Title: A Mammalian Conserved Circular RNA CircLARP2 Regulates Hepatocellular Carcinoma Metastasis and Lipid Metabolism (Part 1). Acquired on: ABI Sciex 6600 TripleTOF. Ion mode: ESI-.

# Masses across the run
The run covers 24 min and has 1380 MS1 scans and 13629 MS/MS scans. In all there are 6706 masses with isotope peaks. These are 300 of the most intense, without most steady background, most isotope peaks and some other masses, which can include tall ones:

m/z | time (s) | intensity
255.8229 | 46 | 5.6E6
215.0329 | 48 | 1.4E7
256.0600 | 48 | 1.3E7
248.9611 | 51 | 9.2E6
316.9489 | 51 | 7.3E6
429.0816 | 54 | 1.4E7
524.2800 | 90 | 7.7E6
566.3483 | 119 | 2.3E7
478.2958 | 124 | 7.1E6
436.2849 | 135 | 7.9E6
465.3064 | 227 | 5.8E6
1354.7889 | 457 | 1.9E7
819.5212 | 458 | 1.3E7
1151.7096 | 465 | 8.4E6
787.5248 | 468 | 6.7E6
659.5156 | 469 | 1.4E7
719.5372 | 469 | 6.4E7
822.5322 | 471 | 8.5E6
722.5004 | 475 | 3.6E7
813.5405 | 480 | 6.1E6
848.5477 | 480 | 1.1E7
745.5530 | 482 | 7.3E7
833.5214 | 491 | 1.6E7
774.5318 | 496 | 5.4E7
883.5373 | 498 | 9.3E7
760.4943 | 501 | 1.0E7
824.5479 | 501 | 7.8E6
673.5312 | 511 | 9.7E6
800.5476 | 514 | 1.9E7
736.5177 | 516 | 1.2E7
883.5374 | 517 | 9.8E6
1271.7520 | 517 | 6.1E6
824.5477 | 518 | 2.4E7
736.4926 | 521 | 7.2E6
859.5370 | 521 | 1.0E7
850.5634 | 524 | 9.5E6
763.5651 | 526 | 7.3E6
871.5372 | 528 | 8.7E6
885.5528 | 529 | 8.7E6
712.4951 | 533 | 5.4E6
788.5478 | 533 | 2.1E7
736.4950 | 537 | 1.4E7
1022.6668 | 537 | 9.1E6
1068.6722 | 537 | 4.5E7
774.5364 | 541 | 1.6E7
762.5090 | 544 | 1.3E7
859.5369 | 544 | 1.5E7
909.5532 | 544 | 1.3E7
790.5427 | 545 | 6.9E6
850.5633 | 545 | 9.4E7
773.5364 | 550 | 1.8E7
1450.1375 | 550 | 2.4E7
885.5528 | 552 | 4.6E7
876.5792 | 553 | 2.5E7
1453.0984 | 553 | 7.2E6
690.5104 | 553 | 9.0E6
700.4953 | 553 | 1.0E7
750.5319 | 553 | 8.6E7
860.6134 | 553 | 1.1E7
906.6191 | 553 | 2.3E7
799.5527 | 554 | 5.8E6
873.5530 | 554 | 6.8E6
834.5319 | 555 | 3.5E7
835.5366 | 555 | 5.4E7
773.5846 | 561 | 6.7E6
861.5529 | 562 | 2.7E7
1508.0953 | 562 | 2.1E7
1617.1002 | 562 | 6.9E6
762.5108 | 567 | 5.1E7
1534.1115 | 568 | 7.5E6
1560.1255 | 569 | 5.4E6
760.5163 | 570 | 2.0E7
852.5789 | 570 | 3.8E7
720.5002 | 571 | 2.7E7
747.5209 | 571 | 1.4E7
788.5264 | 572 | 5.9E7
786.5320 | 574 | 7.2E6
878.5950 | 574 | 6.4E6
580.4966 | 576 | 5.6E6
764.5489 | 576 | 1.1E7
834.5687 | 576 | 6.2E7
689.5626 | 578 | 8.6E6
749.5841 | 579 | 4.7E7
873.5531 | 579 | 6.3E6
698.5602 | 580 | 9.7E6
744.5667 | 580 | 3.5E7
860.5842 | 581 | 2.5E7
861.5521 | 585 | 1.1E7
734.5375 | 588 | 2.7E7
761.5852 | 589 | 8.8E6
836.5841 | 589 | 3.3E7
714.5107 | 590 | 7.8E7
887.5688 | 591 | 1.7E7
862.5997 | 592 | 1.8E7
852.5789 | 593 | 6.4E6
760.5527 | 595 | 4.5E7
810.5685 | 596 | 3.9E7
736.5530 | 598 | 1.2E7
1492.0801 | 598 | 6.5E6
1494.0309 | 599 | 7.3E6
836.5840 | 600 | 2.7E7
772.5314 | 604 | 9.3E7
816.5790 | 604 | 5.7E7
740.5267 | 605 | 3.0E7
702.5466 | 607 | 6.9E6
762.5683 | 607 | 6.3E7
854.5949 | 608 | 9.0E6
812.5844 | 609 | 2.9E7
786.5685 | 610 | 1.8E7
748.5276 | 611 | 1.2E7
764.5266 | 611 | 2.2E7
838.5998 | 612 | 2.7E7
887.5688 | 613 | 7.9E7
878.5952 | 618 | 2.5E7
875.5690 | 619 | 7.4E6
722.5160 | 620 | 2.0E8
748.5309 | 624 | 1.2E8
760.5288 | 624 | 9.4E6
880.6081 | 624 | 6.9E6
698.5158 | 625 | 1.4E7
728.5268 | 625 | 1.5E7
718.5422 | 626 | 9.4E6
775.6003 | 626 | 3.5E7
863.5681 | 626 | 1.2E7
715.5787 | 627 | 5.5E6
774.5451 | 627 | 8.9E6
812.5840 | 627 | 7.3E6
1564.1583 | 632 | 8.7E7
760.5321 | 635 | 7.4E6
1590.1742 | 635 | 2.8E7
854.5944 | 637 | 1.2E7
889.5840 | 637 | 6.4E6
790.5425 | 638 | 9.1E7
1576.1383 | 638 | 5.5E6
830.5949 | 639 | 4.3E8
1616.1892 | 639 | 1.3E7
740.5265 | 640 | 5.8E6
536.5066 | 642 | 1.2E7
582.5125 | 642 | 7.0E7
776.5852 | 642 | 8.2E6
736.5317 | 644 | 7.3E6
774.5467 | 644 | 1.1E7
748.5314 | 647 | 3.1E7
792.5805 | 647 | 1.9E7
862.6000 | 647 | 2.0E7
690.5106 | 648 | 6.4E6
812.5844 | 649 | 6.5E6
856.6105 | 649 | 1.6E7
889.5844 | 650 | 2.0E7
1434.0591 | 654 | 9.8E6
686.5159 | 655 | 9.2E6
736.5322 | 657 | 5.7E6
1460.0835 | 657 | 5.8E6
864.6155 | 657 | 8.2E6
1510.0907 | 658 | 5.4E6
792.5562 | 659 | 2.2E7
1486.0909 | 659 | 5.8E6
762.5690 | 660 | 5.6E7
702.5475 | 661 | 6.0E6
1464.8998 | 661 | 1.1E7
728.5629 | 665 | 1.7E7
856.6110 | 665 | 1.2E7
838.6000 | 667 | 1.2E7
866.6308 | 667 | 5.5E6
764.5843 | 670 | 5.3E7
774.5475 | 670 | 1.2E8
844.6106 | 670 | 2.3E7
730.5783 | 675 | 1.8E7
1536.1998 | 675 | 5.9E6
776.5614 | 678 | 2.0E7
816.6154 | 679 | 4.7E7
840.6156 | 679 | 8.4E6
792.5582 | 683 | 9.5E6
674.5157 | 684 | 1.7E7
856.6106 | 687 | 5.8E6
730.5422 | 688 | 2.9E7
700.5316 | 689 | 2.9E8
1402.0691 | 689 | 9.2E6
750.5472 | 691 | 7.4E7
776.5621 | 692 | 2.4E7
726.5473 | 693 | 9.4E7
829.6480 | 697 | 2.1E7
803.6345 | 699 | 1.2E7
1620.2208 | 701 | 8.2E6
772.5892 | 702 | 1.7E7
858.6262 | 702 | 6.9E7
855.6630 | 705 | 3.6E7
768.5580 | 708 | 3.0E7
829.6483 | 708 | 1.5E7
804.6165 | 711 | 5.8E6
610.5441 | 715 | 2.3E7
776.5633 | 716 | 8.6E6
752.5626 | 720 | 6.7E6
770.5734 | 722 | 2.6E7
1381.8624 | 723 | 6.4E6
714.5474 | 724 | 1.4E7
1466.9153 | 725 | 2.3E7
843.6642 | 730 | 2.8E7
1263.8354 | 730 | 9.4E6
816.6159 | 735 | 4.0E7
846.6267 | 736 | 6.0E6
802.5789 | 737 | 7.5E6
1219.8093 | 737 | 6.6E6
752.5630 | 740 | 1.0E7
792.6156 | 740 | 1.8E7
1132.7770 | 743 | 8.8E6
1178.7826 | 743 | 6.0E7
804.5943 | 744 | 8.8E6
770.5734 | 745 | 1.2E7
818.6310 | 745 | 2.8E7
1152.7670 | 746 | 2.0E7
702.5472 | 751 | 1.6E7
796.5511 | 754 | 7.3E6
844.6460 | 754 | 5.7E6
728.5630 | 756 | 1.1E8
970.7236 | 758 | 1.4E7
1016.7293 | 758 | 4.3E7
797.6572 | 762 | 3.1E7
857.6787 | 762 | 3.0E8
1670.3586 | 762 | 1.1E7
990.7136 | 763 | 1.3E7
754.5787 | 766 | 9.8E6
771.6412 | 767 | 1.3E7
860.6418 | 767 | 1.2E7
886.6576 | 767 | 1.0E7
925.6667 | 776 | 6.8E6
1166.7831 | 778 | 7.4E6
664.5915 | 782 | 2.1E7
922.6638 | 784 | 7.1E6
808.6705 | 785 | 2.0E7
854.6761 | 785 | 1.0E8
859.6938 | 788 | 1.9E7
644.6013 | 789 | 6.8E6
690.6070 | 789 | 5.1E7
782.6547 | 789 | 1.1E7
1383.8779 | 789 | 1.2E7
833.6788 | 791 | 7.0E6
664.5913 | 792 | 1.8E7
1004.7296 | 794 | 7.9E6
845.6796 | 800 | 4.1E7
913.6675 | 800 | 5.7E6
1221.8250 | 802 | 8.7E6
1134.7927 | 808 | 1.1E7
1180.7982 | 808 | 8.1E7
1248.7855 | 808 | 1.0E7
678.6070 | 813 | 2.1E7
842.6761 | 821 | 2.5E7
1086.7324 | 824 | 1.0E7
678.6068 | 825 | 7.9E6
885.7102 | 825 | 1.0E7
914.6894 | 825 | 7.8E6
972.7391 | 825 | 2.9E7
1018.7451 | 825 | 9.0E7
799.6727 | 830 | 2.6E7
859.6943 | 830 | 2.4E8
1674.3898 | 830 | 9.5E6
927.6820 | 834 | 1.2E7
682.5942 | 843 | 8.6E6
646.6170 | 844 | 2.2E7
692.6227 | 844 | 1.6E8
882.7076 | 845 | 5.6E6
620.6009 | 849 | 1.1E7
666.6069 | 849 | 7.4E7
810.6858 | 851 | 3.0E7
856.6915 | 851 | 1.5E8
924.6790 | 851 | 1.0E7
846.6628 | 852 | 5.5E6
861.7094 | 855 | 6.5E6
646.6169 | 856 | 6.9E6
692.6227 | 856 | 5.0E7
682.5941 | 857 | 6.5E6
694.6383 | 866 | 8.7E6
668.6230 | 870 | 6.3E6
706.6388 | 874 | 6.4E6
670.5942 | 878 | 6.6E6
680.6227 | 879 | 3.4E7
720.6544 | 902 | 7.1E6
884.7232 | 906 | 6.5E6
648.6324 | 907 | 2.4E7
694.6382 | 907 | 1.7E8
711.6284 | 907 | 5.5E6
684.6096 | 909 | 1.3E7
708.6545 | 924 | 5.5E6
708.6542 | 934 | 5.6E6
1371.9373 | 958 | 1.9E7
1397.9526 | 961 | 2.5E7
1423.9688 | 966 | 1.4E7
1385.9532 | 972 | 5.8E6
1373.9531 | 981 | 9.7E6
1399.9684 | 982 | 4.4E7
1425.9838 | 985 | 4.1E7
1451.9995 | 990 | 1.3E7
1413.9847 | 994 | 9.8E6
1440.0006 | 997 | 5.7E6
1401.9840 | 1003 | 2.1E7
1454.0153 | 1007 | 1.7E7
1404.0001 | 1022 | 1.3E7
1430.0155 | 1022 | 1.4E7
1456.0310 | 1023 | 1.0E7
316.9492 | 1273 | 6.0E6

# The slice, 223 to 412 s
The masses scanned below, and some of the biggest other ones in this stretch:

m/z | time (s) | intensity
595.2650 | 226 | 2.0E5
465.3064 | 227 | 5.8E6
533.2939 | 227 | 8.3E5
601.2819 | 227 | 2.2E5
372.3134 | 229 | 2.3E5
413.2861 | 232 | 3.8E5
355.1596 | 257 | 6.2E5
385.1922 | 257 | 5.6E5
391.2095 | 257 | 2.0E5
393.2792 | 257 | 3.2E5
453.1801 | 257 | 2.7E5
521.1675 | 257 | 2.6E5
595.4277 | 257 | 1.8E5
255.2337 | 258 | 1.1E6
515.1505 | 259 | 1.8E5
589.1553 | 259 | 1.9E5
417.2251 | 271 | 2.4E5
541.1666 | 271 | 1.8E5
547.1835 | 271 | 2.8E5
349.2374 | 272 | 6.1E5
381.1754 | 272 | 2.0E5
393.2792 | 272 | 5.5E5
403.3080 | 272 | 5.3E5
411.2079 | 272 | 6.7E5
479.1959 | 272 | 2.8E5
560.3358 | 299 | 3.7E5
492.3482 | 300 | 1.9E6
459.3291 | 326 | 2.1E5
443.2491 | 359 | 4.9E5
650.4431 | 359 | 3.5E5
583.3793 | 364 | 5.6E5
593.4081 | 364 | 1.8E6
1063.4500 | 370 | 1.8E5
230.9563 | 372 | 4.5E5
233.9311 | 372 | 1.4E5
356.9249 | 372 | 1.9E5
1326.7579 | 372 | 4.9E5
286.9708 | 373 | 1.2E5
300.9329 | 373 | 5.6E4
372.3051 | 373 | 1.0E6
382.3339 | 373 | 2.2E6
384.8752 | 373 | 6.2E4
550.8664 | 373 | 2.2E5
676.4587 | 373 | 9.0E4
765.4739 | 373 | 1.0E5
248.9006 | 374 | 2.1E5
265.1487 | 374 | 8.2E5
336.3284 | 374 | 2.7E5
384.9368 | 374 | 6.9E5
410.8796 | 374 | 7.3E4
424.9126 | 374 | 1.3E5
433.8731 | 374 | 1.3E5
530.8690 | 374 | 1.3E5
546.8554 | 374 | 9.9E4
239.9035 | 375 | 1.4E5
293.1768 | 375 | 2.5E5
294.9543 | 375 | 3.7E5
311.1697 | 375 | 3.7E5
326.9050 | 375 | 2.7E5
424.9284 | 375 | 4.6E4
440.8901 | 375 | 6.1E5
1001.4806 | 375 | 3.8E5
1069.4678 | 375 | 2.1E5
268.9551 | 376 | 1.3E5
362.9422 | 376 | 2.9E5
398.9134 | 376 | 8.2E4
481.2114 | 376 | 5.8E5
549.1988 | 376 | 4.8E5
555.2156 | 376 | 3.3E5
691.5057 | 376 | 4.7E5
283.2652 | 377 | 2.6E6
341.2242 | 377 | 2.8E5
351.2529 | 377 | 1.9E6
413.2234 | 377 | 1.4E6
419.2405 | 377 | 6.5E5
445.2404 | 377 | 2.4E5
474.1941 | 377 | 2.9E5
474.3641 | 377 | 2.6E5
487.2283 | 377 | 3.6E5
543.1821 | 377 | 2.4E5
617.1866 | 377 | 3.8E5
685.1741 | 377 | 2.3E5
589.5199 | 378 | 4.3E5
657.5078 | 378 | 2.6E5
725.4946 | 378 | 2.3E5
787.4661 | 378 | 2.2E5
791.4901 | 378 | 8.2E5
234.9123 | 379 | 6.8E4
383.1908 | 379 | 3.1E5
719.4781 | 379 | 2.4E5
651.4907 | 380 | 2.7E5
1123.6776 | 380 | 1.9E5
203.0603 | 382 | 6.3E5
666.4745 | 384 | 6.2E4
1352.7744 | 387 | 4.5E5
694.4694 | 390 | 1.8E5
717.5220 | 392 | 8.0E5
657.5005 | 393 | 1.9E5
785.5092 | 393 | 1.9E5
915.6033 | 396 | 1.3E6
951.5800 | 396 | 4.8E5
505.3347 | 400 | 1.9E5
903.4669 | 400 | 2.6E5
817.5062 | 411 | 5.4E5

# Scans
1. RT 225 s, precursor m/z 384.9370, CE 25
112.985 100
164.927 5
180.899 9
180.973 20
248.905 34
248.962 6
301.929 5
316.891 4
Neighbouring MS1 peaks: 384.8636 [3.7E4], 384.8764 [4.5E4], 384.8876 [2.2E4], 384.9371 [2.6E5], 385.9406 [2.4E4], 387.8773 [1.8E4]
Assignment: Reads as inorganic or metal-containing ion. (p = 0.80)

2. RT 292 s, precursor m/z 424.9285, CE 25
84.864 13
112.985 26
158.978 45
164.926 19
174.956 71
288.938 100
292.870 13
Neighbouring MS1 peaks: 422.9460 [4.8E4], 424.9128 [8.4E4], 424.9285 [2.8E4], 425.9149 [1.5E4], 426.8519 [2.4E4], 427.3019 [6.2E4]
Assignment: Reads as inorganic or metal-containing ion. (p = 0.80) The spectrum may be mixed.

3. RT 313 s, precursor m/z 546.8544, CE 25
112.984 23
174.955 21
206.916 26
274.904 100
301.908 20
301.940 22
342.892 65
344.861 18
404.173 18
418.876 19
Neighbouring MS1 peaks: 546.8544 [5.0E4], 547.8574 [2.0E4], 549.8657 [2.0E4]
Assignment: Reads as inorganic or metal-containing ion. (p = 0.65)

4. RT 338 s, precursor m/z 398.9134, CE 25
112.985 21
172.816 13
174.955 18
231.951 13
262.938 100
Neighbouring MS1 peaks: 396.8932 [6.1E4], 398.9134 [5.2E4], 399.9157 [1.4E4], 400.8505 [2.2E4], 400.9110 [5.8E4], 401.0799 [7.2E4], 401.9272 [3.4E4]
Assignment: Reads as inorganic or metal-containing ion. (p = 0.65)

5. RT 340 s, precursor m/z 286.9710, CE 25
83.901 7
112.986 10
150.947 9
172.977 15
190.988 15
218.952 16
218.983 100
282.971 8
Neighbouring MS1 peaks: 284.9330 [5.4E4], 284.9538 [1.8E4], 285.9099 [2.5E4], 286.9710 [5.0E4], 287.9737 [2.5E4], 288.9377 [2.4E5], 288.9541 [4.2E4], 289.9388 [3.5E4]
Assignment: Reads as inorganic or metal-containing ion. (p = 0.80)

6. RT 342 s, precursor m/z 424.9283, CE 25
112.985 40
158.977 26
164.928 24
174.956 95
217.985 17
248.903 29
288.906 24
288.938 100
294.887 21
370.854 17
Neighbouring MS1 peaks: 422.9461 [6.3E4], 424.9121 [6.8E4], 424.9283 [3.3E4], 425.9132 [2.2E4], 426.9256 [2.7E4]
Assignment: Reads as inorganic or metal-containing ion. (p = 0.80) The spectrum may be mixed.

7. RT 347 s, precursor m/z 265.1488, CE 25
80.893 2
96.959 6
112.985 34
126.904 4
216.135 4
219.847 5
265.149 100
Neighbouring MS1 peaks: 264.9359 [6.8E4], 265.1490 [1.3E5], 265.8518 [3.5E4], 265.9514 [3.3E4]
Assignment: Ion formula probably C12H25O4S-.

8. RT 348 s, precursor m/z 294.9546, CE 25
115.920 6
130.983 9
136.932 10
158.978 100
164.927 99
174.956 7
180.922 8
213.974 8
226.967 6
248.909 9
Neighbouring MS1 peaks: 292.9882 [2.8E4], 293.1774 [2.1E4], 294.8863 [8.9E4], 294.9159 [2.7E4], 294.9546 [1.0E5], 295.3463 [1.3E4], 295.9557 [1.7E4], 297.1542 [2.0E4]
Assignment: Reads as inorganic or metal-containing ion. (p = 0.80) The spectrum may be mixed.

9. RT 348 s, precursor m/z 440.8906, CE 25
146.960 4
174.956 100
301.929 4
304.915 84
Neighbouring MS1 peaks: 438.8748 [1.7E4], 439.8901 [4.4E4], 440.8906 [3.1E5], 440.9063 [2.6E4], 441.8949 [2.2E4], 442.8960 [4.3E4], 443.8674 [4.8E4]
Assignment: Reads as inorganic or metal-containing ion. A better scan would help confirm this. (p = 0.78)

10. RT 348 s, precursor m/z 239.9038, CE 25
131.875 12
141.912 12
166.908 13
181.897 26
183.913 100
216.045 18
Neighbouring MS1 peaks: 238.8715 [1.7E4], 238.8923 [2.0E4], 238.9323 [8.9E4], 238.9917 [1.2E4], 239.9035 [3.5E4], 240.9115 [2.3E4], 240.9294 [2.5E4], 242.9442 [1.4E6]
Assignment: Reads as inorganic or metal-containing ion. (p = 0.80)

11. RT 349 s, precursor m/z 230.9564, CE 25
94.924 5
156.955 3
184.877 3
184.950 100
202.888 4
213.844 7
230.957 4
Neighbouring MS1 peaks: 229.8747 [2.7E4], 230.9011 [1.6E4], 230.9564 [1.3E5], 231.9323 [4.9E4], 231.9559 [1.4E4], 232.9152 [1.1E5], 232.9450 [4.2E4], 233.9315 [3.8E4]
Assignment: Reads as inorganic or metal-containing ion. (p = 0.80)

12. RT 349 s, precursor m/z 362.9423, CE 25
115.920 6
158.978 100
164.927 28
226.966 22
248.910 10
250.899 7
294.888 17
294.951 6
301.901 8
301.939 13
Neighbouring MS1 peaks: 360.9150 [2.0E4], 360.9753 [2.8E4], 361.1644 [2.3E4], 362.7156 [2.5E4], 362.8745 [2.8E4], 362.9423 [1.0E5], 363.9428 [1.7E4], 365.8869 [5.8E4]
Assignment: Reads as inorganic or metal-containing ion. (p = 0.80)

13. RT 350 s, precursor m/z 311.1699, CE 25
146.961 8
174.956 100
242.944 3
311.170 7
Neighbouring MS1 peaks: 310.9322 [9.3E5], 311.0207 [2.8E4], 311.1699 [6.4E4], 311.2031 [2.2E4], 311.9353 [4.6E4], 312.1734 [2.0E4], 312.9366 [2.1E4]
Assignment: Ion formula probably C17H27O3S-. This spectrum alone may not be enough to confirm it. Some main peaks are unassigned, so the spectrum may be mixed. The spectrum may be mixed.

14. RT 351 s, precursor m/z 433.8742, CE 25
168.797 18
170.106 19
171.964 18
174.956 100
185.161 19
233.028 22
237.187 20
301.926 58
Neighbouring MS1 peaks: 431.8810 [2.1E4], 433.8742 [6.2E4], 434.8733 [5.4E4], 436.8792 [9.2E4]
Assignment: Reads as inorganic or metal-containing ion. A better scan would help confirm this. (p = 0.78)

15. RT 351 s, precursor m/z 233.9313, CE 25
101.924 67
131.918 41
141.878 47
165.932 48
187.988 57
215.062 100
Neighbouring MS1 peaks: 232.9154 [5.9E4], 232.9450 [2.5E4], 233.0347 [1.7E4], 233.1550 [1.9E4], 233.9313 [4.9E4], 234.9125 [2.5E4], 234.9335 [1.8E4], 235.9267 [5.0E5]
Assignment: Reads as inorganic or metal-containing ion. (p = 0.65)

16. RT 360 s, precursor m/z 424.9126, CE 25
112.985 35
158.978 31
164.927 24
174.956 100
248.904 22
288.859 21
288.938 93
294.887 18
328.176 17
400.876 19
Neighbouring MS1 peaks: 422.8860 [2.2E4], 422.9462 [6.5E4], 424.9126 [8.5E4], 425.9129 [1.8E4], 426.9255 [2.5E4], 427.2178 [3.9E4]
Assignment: Reads as inorganic or metal-containing ion. (p = 0.80)

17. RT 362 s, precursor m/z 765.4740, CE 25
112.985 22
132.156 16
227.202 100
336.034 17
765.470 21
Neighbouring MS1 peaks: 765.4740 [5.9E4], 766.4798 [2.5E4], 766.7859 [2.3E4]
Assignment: Ion formula probably C42H70O10P-.
Annotated peaks: 765.470: C42H70O10P- precursor; 227.202: C14H27O2-

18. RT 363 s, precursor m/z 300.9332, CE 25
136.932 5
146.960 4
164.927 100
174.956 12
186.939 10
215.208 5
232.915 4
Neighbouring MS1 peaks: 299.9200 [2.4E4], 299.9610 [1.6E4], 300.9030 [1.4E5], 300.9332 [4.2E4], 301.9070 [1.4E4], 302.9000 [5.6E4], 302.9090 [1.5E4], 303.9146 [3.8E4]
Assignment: Reads as inorganic or metal-containing ion. (p = 0.65) The spectrum may be mixed.

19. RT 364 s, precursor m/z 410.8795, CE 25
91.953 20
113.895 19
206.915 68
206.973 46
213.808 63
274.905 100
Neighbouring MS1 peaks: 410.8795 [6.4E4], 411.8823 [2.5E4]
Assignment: Reads as inorganic or metal-containing ion. (p = 0.80)

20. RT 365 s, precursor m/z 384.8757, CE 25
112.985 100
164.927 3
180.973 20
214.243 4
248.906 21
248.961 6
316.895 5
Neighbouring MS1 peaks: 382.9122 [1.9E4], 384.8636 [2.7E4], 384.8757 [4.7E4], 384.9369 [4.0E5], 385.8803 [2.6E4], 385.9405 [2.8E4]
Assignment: Reads as inorganic or metal-containing ion. (p = 0.80) The spectrum may be mixed.

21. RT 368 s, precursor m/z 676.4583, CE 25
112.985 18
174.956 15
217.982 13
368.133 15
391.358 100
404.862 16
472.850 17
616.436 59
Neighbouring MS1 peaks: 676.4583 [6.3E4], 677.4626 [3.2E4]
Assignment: Likely the lipid LPC 26:2 (C34H66NO7P, [M+HCOO]-). (p = 0.72).
Annotated peaks: 616.436: C33H63NO7P- (C2H4O2 lost); 391.358: C26H47O2-

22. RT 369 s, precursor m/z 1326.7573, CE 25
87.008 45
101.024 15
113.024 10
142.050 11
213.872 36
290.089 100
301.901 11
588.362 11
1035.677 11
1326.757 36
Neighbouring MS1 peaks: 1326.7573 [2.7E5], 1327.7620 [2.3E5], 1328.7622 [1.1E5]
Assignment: Likely formula C63H113N3O26 ([M-H]-, ion C63H112N3O26-). (p = 0.76).
Annotated peaks: 1326.757: C63H112N3O26- precursor; 1035.677: C56H95N2O15-; 290.089: C11H16NO8-; 142.050: C6H8NO3-; 113.024: C5H5O3-
Ranked candidates for C63H113N3O26 [M-H]-: 52% GM2 d18:1/14:0, CCCCCCCCCCCCCC=CC(O)C(COC1OC(CO)C(OC2OC(CO)C(OC3OC(CO)C(O)C(O)C3NC(C)=O)C(OC3(C(=O)O)CC(O)C(NC(C)=O)C(C(O)C(O)CO)O3)C2O)C(O)C1O)NC(=O)CCCCCCCCCCCCC; 12% GM2 d20:1/12:0, CCCCCCCCCCCCCCCC=CC(O)C(COC1OC(CO)C(OC2OC(CO)C(OC3OC(CO)C(O)C(O)C3NC(C)=O)C(OC3(C(=O)O)CC(O)C(NC(C)=O)C(C(O)C(O)CO)O3)C2O)C(O)C1O)NC(=O)CCCCCCCCCCC; 36% something else

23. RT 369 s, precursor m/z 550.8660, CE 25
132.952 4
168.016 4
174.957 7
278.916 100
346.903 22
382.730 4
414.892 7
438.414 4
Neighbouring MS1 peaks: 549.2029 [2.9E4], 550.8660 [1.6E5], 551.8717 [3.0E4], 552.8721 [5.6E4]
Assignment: Reads as inorganic or metal-containing ion. (p = 0.80)

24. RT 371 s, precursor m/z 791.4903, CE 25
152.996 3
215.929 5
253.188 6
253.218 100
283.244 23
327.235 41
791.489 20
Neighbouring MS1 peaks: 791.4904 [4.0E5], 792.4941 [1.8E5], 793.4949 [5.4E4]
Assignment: The fragments point to phosphatidylglycerol (or its isomer BMP): PG 16:1_22:6, C44H73O10P, [M-H]-. Chain lengths come from the fragments; sn-positions and double-bond positions are open.
Annotated peaks: 791.489: C44H72O10P- precursor; 327.235: C22H31O2-; 283.244: C21H31-; 253.218: C16H29O2-

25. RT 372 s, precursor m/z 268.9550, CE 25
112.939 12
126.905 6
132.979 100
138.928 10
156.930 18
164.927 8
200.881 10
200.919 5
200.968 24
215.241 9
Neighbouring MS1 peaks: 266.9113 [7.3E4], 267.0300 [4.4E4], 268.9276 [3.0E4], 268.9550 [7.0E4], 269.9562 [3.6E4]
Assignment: Reads as inorganic or metal-containing ion. (p = 0.80)

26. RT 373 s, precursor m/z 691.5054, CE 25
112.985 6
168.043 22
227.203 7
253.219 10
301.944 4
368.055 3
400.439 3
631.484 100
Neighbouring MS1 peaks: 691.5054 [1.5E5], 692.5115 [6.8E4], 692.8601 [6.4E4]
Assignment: SM 30:1;O2, C35H71N2O6P, [M+HCOO]-; sphingomyelin by its class-specific fragments. Sum composition; the individual chains are not resolved.
Annotated peaks: 631.484: C34H68N2O6P- (C2H4O2 lost); 227.203: C14H27O2-; 168.043: C4H11NO4P-

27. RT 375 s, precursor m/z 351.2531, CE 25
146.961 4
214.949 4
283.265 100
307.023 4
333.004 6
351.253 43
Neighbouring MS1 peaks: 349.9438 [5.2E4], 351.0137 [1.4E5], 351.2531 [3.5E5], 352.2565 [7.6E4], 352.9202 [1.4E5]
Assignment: Tentatively the lipid FA 18:0 (C18H36O2, [M-H+HCOONa]-). This ion alone may not settle the call. (p = 0.57).
Annotated peaks: 351.253: C19H36NaO4- precursor; 283.265: C18H35O2- (CHNaO2 lost)

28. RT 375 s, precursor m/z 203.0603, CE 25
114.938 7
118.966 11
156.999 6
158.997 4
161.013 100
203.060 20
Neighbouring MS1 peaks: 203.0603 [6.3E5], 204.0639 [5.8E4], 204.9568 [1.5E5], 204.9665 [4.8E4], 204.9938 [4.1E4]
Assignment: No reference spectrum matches. Candidate ion formulas, none certain: C7H12N2O3P-, score 0.08. Losses from the precursor: C3H6 to 161.013.

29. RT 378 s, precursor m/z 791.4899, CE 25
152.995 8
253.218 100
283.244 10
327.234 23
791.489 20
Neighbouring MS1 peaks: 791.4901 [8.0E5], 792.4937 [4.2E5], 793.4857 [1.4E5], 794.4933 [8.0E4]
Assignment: PG 16:1_22:6, C44H73O10P, [M-H]-; phosphatidylglycerol (or its isomer BMP) by its class-specific fragments.
Annotated peaks: 791.489: C44H72O10P- precursor; 327.234: C22H31O2-; 283.244: C21H31-; 253.218: C16H29O2-

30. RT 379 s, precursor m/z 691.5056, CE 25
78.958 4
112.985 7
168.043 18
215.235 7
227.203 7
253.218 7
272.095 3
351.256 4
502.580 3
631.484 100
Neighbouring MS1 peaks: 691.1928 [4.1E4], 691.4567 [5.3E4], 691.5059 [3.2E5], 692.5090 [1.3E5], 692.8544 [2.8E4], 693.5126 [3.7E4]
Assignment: sphingomyelin; SM 30:1;O2; C35H71N2O6P; [M+HCOO]-.
Annotated peaks: 631.484: C34H68N2O6P- (C2H4O2 lost); 351.256: C21H35O4-; 253.218: C16H29O2-; 227.203: C14H27O2-; 168.043: C4H11NO4P-

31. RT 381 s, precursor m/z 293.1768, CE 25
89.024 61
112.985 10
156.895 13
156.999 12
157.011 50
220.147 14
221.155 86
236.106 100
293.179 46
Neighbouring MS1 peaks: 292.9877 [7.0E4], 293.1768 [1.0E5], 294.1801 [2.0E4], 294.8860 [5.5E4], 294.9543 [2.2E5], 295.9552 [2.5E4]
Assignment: Likely formula C17H26O4 ([M-H]-, ion C17H25O4-). (p = 0.97).
Annotated peaks: 293.179: C17H25O4- precursor; 236.106: C13H16O4-•; 221.155: C14H21O2- (C3H4O2 lost); 220.147: C14H20O2-•

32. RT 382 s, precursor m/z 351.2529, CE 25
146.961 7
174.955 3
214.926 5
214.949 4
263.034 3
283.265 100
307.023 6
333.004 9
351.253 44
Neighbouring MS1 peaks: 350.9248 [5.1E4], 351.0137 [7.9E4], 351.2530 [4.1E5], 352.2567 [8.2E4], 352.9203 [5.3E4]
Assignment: Ion formula C19H36NaO4-; adduct and structure open. This ion alone may not settle the call. (p = 0.90).
Annotated peaks: 351.253: C19H36NaO4- precursor; 283.265: C18H35O2- (CHNaO2 lost)

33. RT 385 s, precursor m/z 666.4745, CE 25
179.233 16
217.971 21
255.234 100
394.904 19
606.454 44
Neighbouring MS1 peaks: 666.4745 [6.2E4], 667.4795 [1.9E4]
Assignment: Ion formula C34H69NO9P-; adduct and structure open. (p = 0.97).
Annotated peaks: 606.454: C32H65NO7P- (C2H4O2 lost); 255.234: C16H31O2-; 217.971: C2H5NO9P-

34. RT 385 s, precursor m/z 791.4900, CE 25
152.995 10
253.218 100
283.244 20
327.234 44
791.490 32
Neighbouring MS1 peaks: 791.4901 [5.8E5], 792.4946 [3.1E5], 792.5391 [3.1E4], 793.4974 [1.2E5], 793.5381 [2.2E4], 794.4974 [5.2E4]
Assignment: PG 16:1_22:6, C44H73O10P, [M-H]-; phosphatidylglycerol (or its isomer BMP) by its class-specific fragments.
Annotated peaks: 791.490: C44H72O10P- precursor; 327.234: C22H31O2-; 283.244: C21H31-; 253.218: C16H29O2-; 152.995: C3H6O5P-

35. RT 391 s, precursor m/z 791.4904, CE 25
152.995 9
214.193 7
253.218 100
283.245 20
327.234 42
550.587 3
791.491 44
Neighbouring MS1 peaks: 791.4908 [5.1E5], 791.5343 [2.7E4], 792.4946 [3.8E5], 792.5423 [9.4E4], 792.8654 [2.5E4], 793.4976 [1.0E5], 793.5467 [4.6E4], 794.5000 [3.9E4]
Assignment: Lipid: PG 16:1_22:6 (C44H73O10P, [M-H]-).
Annotated peaks: 791.491: C44H72O10P- precursor; 327.234: C22H31O2-; 253.218: C16H29O2-; 152.995: C3H6O5P-

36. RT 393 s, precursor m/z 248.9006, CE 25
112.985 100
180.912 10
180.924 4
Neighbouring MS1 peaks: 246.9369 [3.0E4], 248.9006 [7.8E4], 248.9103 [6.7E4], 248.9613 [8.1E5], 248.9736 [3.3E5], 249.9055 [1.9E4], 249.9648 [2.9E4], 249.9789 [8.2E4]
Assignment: Reads as inorganic or metal-containing ion. (p = 0.80) The spectrum may be mixed.

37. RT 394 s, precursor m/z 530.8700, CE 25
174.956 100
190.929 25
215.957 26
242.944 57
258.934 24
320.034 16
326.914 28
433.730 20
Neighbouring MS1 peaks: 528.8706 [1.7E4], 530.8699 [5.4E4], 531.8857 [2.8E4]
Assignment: Reads as inorganic or metal-containing ion. (p = 0.80)

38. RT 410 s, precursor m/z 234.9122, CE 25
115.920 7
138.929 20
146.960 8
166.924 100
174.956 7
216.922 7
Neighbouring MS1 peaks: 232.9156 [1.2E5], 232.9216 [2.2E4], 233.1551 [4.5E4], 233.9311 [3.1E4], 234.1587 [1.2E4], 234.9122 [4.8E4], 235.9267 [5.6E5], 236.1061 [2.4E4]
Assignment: Reads as inorganic or metal-containing ion. (p = 0.80)

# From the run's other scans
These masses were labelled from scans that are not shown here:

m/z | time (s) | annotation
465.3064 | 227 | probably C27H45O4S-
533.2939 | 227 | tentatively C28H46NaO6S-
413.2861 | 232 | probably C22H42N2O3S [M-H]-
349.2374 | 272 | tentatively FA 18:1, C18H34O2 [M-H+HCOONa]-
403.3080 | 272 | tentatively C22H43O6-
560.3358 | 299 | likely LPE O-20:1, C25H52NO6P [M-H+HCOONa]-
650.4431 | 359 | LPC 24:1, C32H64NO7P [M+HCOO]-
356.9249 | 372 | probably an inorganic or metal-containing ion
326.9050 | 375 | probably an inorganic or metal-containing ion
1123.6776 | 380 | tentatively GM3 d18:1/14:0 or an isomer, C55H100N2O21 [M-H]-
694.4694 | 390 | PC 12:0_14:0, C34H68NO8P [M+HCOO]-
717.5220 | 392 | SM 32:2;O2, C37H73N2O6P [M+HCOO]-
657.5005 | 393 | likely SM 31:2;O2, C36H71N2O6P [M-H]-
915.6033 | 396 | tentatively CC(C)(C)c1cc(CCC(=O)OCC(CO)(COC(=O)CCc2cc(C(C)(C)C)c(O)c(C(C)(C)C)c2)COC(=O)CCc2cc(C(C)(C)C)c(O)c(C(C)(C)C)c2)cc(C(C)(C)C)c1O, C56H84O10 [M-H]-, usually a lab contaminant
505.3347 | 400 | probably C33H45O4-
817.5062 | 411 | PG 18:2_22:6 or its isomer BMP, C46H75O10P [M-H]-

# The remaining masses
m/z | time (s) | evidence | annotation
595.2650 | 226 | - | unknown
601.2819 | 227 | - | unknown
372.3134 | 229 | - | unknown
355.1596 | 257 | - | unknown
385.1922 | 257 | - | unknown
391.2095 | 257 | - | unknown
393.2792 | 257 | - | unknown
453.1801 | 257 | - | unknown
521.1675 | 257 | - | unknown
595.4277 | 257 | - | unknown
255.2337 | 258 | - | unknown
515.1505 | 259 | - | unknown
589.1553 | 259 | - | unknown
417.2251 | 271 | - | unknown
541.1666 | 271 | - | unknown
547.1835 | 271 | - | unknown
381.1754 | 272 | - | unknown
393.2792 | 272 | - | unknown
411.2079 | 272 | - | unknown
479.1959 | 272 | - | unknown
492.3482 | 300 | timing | probably [M-H]- of the molecule that gives 560.3358 (likely LPE O-20:1)
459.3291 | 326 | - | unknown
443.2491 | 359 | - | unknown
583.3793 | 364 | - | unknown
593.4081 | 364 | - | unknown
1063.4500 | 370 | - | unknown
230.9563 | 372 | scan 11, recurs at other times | probably an inorganic or metal-containing ion (perhaps background, or a peak's tail)
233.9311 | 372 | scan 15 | probably an inorganic or metal-containing ion
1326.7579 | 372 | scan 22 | probably C63H113N3O26 [M-H]-
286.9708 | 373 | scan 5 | probably an inorganic or metal-containing ion
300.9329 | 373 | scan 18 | probably an inorganic or metal-containing ion
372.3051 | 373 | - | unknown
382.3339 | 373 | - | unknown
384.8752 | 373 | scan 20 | probably an inorganic or metal-containing ion
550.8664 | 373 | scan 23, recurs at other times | probably an inorganic or metal-containing ion (perhaps background, or a peak's tail)
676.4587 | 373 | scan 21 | likely LPC 26:2, C34H66NO7P [M+HCOO]-
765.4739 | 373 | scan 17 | tentatively C42H70O10P-
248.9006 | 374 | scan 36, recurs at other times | probably an inorganic or metal-containing ion (perhaps background, or a peak's tail)
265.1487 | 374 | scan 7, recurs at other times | tentatively C12H25O4S- (perhaps background, or a peak's tail)
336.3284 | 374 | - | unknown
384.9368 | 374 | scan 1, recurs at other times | probably an inorganic or metal-containing ion (perhaps background, or a peak's tail)
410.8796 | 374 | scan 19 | probably an inorganic or metal-containing ion
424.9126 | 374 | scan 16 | probably an inorganic or metal-containing ion
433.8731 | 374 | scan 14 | probably an inorganic or metal-containing ion
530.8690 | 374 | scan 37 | probably an inorganic or metal-containing ion
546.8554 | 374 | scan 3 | probably an inorganic or metal-containing ion
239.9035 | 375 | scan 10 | probably an inorganic or metal-containing ion
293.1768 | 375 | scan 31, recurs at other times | probably C17H26O4 [M-H]- (perhaps background, or a peak's tail)
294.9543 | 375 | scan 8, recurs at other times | probably an inorganic or metal-containing ion (perhaps background, or a peak's tail)
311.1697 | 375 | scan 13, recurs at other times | tentatively C17H27O3S- (the spectrum may be mixed) (perhaps background, or a peak's tail)
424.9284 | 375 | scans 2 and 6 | probably an inorganic or metal-containing ion
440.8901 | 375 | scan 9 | probably an inorganic or metal-containing ion
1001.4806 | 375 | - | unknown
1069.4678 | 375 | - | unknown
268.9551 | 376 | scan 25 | probably an inorganic or metal-containing ion
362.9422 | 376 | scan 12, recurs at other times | probably an inorganic or metal-containing ion (perhaps background, or a peak's tail)
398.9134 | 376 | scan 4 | probably an inorganic or metal-containing ion
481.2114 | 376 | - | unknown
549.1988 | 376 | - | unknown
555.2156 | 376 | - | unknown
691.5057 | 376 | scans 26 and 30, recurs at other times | SM 30:1;O2, C35H71N2O6P [M+HCOO]- (perhaps background, or a peak's tail)
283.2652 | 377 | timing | probably [M-H]- of the molecule that gives 351.2529 (tentatively FA 18:0)
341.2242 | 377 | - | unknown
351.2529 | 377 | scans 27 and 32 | tentatively FA 18:0, C18H36O2 [M-H+HCOONa]-
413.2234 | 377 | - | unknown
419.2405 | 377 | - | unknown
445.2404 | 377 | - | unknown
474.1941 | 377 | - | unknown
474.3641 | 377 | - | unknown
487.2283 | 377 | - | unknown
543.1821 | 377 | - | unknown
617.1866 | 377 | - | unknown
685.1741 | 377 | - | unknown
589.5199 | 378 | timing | probably [2M+Na-2H]- of the molecule that gives 351.2529 (tentatively FA 18:0)
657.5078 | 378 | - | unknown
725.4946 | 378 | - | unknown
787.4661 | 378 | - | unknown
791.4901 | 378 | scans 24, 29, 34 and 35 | PG 16:1_22:6 or its isomer BMP, C44H73O10P [M-H]-
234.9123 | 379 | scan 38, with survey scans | probably an isotope peak of 232.9153
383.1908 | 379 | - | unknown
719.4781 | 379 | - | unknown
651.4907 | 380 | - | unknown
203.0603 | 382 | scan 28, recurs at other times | unknown (perhaps background, or a peak's tail)
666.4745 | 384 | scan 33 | C34H69NO9P-
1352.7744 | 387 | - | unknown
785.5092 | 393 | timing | probably [M+HCOO+HCOONa]- of the molecule that gives 717.5220 (SM 32:2;O2)
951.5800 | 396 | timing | probably [M+Cl]- of the molecule that gives 915.6033 (C56H84O10), usually a lab contaminant
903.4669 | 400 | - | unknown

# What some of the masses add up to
- At 299 s, 2 masses probably come from one molecule, likely LPE O-20:1 (C25H52NO6P): 560.3358 [M-H+HCOONa]- and 492.3482 [M-H]-.
- At 377 s, 3 masses probably come from one molecule, tentatively FA 18:0 (C18H36O2): 351.2529 [M-H+HCOONa]-, 283.2652 [M-H]- and 589.5199 [2M+Na-2H]-.
- At 392 s, 2 masses probably come from one molecule, SM 32:2;O2 (C37H73N2O6P): 717.5220 [M+HCOO]- and 785.5092 [M+HCOO+HCOONa]-.
- At 396 s, 2 masses probably come from one molecule, tentatively CC(C)(C)c1cc(CCC(=O)OCC(CO)(COC(=O)CCc2cc(C(C)(C)C)c(O)c(C(C)(C)C)c2)COC(=O)CCc2cc(C(C)(C)C)c(O)c(C(C)(C)C)c2)cc(C(C)(C)C)c1O (C56H84O10), usually a lab contaminant: 915.6033 [M-H]- and 951.5800 [M+Cl]-.